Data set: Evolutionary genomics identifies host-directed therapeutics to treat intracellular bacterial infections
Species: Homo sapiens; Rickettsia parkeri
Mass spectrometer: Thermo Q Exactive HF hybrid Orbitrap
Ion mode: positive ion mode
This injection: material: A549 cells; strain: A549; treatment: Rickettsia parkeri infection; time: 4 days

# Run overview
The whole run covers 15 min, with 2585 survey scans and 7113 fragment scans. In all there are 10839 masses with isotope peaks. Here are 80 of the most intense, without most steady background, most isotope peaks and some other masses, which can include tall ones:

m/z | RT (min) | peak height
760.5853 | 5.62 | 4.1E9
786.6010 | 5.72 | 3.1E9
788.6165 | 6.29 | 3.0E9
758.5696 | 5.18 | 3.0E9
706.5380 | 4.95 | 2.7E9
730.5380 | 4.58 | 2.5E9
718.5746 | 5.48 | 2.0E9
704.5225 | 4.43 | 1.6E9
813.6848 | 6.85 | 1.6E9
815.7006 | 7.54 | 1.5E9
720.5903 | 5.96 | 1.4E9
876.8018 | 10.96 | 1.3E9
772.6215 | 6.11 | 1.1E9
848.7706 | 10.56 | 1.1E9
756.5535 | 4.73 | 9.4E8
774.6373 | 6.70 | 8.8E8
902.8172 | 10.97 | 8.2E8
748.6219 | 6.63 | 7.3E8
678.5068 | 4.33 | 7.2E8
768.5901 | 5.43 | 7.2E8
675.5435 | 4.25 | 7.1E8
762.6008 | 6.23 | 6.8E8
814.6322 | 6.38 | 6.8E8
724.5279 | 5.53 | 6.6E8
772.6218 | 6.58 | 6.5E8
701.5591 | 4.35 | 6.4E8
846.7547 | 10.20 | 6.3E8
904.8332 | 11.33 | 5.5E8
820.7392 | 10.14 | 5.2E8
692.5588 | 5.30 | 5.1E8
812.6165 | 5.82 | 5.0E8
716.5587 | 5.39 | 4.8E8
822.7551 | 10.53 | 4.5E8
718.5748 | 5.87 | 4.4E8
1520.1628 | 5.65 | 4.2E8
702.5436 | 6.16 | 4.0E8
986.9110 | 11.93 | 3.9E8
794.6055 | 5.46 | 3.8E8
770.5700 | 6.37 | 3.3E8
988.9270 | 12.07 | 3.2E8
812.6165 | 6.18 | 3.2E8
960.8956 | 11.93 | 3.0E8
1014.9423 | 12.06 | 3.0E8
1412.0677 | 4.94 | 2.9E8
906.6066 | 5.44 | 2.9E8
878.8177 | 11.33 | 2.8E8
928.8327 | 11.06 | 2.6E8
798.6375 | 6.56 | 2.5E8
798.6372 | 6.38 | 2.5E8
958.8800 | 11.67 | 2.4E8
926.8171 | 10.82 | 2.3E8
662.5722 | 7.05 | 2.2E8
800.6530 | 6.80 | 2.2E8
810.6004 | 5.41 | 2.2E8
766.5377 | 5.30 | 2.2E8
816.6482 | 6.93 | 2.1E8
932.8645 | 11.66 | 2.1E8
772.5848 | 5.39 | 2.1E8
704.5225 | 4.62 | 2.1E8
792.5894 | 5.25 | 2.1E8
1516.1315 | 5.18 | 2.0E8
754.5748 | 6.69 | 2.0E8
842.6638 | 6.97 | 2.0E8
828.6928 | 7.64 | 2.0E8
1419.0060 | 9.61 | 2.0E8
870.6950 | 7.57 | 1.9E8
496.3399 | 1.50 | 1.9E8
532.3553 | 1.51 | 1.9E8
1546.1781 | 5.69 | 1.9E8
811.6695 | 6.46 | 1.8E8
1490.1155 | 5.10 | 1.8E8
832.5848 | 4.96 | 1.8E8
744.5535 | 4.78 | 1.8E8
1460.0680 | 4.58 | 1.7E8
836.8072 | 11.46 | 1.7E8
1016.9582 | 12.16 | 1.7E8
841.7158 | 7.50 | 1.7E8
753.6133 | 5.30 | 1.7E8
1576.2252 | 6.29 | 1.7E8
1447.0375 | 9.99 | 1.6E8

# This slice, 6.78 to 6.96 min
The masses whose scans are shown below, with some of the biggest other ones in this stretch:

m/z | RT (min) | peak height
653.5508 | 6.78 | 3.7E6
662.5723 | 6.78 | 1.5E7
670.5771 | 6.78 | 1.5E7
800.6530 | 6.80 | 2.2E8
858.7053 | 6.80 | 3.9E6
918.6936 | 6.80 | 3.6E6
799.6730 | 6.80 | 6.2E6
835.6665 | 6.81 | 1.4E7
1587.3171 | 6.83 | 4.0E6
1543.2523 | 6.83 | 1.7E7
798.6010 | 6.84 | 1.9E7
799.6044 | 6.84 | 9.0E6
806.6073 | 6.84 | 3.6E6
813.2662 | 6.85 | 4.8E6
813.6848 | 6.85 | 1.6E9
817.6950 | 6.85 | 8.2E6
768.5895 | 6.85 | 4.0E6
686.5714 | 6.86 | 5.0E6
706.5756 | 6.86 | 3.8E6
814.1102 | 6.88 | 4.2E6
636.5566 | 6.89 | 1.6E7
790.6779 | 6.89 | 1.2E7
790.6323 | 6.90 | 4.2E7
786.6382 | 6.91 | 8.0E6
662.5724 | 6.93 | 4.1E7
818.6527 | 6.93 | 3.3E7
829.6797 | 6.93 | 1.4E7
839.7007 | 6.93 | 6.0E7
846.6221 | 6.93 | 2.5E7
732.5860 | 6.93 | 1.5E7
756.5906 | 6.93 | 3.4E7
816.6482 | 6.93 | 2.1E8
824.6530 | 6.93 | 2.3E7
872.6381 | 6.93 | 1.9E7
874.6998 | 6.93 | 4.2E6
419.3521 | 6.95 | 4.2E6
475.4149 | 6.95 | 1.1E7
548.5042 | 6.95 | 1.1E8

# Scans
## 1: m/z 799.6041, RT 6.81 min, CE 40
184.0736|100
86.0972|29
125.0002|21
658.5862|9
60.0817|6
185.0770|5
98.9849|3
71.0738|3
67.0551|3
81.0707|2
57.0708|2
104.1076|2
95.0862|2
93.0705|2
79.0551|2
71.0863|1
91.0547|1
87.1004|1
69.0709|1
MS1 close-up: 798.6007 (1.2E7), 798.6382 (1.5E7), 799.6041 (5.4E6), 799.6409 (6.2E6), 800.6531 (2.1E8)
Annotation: Ion formula C45H85NO8P+; adduct and structure open. Class: Glycerophospholipids. What was isolated is the M+1 isotope of that ion. The spectrum may be mixed.

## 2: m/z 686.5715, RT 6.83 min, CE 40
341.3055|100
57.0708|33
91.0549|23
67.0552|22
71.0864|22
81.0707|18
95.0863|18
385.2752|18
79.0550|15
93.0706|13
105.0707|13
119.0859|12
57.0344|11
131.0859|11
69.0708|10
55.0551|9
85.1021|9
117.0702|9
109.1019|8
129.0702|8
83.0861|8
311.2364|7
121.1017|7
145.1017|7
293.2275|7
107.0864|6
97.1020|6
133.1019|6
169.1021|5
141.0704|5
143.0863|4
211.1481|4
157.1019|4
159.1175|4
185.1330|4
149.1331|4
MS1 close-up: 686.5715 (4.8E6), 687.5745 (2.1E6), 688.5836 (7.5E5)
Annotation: Ion formula C43H76NO5+; adduct and structure open. Class: Glycerolipids.
Fragment ions:
55.0551 C4H7+
57.0344 C3H5O+
57.0708 C4H9+
67.0552 C5H7+
69.0708 C5H9+
71.0864 C5H11+
79.0550 C6H7+
81.0707 C6H9+
83.0861 C6H11+
85.1021 C6H13+
91.0549 C7H7+
93.0706 C7H9+
95.0863 C7H11+
97.1020 C7H13+
105.0707 C8H9+
107.0864 C8H11+
109.1019 C8H13+
117.0702 C9H9+
119.0859 C9H11+
121.1017 C9H13+
129.0702 C10H9+
131.0859 C10H11+
133.1019 C10H13+
141.0704 C11H9+
143.0863 C11H11+
145.1017 C11H13+
157.1019 C12H13+
159.1175 C12H15+
169.1021 C13H13+
185.1330 C14H17+
293.2275 C22H29+
385.2752 C25H37O3+

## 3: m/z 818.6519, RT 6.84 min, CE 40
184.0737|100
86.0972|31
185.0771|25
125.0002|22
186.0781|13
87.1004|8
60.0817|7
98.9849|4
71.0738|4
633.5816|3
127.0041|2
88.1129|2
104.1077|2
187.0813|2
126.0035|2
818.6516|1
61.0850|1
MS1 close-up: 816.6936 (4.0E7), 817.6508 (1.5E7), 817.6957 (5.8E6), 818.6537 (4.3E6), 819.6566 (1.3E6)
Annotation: By mass alone: 86.0972 C5H12N+, 60.0817 C3H10N+. Formula: undetermined. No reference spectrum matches.

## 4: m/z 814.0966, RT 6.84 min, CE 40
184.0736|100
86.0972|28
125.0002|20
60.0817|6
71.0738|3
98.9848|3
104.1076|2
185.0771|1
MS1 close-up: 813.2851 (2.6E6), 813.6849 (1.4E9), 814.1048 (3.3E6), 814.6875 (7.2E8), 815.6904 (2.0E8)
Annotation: By mass alone: 86.0972 C5H12N+, 60.0817 C3H10N+. Formula: undetermined. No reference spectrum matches.

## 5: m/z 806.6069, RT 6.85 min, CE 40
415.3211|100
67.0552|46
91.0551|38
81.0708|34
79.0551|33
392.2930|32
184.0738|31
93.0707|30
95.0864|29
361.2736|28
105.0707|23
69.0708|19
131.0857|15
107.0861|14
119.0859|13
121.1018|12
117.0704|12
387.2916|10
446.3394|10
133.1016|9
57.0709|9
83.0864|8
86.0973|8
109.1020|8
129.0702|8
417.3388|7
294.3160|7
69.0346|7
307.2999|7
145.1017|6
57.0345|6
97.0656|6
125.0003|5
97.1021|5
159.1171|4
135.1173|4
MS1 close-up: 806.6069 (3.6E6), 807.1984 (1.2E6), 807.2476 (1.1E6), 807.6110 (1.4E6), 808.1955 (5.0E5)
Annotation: Tentative composition C47H85NO7P+. Class: Glycerophospholipids.
Fragment ions:
57.0345 C3H5O+
57.0709 C4H9+
67.0552 C5H7+
69.0346 C4H5O+
69.0708 C5H9+
79.0551 C6H7+
81.0708 C6H9+
83.0864 C6H11+
86.0973 C5H12N+
91.0551 C7H7+
93.0707 C7H9+
95.0864 C7H11+
97.0656 C6H9O+
97.1021 C7H13+
105.0707 C8H9+
107.0861 C8H11+
109.1020 C8H13+
117.0704 C9H9+
119.0859 C9H11+
121.1018 C9H13+
125.0003 C2H6O4P+
129.0702 C10H9+
131.0857 C10H11+
133.1016 C10H13+
135.1173 C10H15+
145.1017 C11H13+
159.1171 C12H15+
184.0738 C5H15NO4P+
387.2916 C25H39O3+
417.3388 C27H45O3+

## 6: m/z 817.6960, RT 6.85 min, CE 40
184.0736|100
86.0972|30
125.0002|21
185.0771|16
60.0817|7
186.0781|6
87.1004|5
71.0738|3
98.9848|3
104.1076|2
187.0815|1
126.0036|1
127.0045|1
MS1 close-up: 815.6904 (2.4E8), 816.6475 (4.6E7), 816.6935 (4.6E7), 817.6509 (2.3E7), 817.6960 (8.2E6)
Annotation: By mass alone: 86.0972 C5H12N+, 60.0817 C3H10N+. Formula: undetermined. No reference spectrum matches. The spectrum may be mixed.

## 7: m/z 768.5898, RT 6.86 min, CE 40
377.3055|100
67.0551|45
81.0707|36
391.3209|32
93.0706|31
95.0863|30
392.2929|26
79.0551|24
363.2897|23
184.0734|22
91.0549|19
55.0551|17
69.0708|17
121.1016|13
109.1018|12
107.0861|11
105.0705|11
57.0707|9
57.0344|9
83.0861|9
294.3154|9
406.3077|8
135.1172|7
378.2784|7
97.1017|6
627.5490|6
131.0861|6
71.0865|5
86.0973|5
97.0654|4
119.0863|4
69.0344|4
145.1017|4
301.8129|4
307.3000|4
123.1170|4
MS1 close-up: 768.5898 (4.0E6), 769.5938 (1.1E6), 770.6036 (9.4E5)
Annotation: Tentative composition C44H83NO7P+.
Fragment ions:
55.0551 C4H7+
57.0344 C3H5O+
57.0707 C4H9+
67.0551 C5H7+
69.0344 C4H5O+
69.0708 C5H9+
71.0865 C5H11+
79.0551 C6H7+
81.0707 C6H9+
83.0861 C6H11+
86.0973 C5H12N+
91.0549 C7H7+
93.0706 C7H9+
95.0863 C7H11+
97.0654 C6H9O+
97.1017 C7H13+
105.0705 C8H9+
107.0861 C8H11+
109.1018 C8H13+
119.0863 C9H11+
121.1016 C9H13+
131.0861 C10H11+
135.1172 C10H15+
145.1017 C11H13+
378.2784 C19H41NO4P+

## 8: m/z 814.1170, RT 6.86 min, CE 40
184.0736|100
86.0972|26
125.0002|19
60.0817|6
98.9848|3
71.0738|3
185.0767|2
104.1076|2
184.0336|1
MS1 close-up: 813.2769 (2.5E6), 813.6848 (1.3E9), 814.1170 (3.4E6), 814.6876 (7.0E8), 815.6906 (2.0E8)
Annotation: By mass alone: 86.0972 C5H12N+, 60.0817 C3H10N+. Formula: undetermined. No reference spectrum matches. The spectrum may be mixed.

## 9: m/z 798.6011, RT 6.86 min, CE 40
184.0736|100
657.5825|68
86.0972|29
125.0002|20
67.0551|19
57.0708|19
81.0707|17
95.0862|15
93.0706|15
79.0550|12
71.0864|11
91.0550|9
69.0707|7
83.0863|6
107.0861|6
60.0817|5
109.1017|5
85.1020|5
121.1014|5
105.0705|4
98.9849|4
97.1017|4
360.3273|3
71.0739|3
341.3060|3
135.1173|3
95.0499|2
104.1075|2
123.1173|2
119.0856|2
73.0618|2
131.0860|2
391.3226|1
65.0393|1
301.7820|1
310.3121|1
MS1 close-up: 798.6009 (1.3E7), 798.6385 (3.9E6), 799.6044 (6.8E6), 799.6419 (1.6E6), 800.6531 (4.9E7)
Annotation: Ion formula C45H85NO8P+; adduct and structure open. Class: Glycerophospholipids.
Fragment ions:
57.0708 C4H9+
60.0817 C3H10N+
67.0551 C5H7+
69.0707 C5H9+
71.0864 C5H11+
79.0550 C6H7+
81.0707 C6H9+
83.0863 C6H11+
85.1020 C6H13+
86.0972 C5H12N+
91.0550 C7H7+
93.0706 C7H9+
95.0862 C7H11+
105.0705 C8H9+
107.0861 C8H11+
109.1017 C8H13+
121.1014 C9H13+
125.0002 C2H6O4P+
184.0736 C5H15NO4P+

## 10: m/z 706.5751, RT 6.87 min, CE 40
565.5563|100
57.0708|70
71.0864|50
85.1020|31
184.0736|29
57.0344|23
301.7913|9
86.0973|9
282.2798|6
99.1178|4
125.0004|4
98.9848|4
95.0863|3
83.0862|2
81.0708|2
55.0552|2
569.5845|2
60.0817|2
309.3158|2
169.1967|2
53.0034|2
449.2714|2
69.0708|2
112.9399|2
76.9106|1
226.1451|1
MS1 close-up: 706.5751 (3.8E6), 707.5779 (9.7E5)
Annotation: Ion formula C39H81NO7P+; adduct and structure open. Class: Glycerophospholipids.
Fragment ions:
57.0344 C3H5O+
57.0708 C4H9+
71.0864 C5H11+
85.1020 C6H13+
86.0973 C5H12N+
99.1178 C7H15+
184.0736 C5H15NO4P+

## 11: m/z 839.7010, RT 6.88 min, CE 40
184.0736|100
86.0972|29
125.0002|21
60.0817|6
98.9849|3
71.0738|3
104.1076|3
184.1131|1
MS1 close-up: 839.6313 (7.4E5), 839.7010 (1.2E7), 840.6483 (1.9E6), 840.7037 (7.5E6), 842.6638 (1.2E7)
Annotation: sphingomyelin; SM 44:3;O2; C49H95N2O6P; [M+H]+. Only the total of carbons and double bonds is known.
Fragment ions:
60.0817 C3H10N+
86.0972 C5H12N+
125.0002 C2H6O4P+
184.0736 C5H15NO4P+

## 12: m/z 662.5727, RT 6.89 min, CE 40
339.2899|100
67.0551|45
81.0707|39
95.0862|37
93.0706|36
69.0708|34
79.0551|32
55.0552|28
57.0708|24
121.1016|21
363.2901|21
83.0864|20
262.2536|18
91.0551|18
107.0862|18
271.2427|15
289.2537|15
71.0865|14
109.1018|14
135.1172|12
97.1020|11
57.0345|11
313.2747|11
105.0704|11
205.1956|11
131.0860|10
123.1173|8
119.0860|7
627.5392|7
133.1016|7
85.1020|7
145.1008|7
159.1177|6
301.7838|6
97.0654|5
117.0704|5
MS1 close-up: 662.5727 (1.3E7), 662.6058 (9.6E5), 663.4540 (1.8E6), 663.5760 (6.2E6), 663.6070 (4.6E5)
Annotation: The fragments point to diacylglycerol: DG 18:1_20:3, C41H72O5, [M+NH4]+.
Fragment ions:
55.0552 C4H7+
57.0345 C3H5O+
57.0708 C4H9+
67.0551 C5H7+
69.0708 C5H9+
71.0865 C5H11+
79.0551 C6H7+
81.0707 C6H9+
83.0864 C6H11+
85.1020 C6H13+
91.0551 C7H7+
93.0706 C7H9+
95.0862 C7H11+
97.0654 C6H9O+
97.1020 C7H13+
105.0704 C8H9+
107.0862 C8H11+
109.1018 C8H13+
117.0704 C9H9+
119.0860 C9H11+
121.1016 C9H13+
123.1173 C9H15+
131.0860 C10H11+
133.1016 C10H13+
135.1172 C10H15+
159.1177 C12H15+
205.1956 C15H25+
262.2536 C18H32N+
289.2537 C20H33O+
313.2747 C19H37O3+
627.5392 C41H71O4+ (loss of H2O + NH3)

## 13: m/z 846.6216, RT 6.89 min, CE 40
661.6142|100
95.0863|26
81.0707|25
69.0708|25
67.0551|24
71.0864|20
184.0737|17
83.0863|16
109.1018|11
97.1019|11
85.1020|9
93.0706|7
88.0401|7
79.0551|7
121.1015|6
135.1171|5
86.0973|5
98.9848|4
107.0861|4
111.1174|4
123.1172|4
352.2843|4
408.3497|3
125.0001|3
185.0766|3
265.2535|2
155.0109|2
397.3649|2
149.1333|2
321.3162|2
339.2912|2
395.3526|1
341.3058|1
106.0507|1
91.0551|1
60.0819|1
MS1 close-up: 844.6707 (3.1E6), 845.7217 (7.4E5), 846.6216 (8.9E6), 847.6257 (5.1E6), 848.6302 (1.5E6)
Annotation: Fragments are those of a phosphatidylserine. Mass fits PS 40:1, C46H88NO10P, as [M+H]+.
Fragment ions:
67.0551 C5H7+
69.0708 C5H9+
71.0864 C5H11+
79.0551 C6H7+
81.0707 C6H9+
83.0863 C6H11+
85.1020 C6H13+
88.0401 C3H6NO2+
93.0706 C7H9+
95.0863 C7H11+
97.1019 C7H13+
98.9848 H4O4P+
109.1018 C8H13+
121.1015 C9H13+
135.1171 C10H15+

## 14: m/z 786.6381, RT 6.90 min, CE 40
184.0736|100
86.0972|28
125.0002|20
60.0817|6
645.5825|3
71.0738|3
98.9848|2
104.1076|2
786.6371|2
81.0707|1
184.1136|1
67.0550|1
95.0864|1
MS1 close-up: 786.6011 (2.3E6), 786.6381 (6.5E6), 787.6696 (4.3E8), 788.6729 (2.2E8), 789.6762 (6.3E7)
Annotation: Tentative composition C45H89NO7P+.
Fragment ions:
60.0817 C3H10N+
86.0972 C5H12N+
125.0002 C2H6O4P+
184.0736 C5H15NO4P+
786.6371 C45H89NO7P+ (precursor)

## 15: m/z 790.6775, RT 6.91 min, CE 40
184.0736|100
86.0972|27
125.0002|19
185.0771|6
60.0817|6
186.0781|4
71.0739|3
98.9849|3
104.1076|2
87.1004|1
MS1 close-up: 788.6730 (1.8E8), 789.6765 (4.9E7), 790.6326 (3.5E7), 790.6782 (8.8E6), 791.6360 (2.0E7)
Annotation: By mass alone: 86.0972 C5H12N+, 60.0817 C3H10N+. Formula: undetermined. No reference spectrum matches. The spectrum may be mixed.

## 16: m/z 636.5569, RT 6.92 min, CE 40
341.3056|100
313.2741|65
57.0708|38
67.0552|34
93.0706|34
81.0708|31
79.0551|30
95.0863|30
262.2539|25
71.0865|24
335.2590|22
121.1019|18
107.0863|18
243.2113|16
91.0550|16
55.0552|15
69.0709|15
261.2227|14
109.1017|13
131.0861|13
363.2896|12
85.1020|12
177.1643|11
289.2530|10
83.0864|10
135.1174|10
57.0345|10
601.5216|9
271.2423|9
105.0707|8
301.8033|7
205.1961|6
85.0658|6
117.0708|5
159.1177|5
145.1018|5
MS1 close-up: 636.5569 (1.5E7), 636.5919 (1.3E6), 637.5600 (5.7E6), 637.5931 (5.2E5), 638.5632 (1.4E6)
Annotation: Ion formula C39H74NO5+; adduct and structure open. Class: Glycerolipids.
Fragment ions:
55.0552 C4H7+
57.0345 C3H5O+
57.0708 C4H9+
67.0552 C5H7+
69.0709 C5H9+
71.0865 C5H11+
79.0551 C6H7+
81.0708 C6H9+
83.0864 C6H11+
85.0658 C5H9O+
85.1020 C6H13+
91.0550 C7H7+
93.0706 C7H9+
95.0863 C7H11+
105.0707 C8H9+
107.0863 C8H11+
109.1017 C8H13+
117.0708 C9H9+
121.1019 C9H13+
131.0861 C10H11+
135.1174 C10H15+
145.1018 C11H13+
159.1177 C12H15+
177.1643 C13H21+
205.1961 C15H25+
243.2113 C18H27+
261.2227 C18H29O+
262.2539 C18H32N+
335.2590 C21H35O3+
601.5216 C39H69O4+ (loss of H2O + NH3)

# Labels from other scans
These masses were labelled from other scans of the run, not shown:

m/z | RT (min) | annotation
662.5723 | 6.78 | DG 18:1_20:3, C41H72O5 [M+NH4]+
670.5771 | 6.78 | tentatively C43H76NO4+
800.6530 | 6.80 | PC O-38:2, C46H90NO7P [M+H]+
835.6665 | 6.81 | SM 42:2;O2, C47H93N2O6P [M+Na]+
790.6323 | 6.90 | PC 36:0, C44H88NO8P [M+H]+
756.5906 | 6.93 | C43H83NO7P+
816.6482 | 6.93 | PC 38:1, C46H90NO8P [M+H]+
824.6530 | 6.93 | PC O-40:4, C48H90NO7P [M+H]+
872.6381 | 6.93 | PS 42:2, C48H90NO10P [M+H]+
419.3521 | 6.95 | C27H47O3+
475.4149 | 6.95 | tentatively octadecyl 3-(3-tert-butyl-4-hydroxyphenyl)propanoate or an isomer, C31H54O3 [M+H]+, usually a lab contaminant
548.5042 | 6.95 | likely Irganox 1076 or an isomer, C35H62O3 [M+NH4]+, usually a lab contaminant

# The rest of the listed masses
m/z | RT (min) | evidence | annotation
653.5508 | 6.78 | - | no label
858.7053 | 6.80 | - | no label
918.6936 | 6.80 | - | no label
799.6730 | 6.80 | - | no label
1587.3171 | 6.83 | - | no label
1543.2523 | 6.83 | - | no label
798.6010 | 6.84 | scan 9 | C45H85NO8P+
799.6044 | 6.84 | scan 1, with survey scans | probably an isotope peak of 798.6010
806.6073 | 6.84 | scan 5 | tentatively C47H85NO7P+
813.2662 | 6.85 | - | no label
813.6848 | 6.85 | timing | probably [M+H]+ of the molecule that gives 835.6665 (SM 42:2;O2)
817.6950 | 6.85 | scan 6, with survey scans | probably an isotope peak of 813.6848
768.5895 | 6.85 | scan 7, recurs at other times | tentatively C44H83NO7P+ (perhaps background, or a peak's tail)
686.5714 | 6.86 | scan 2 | C43H76NO5+
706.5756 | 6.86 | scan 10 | C39H81NO7P+
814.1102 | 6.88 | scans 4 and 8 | no label
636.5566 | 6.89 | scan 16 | C39H74NO5+
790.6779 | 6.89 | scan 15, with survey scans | probably an isotope peak of 787.6695
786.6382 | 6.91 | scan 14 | tentatively C45H89NO7P+
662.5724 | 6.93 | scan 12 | DG 18:1_20:3, C41H72O5 [M+NH4]+
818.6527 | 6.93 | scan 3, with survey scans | probably an isotope peak of 816.6482
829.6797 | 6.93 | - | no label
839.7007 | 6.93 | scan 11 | SM 44:3;O2, C49H95N2O6P [M+H]+
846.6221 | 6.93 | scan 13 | PS 40:1, C46H88NO10P [M+H]+
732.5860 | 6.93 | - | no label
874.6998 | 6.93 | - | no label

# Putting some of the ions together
- At 6.81 min, 2 masses probably come from one molecule, SM 42:2;O2 (C47H93N2O6P): 835.6665 [M+Na]+ and 813.6848 [M+H]+.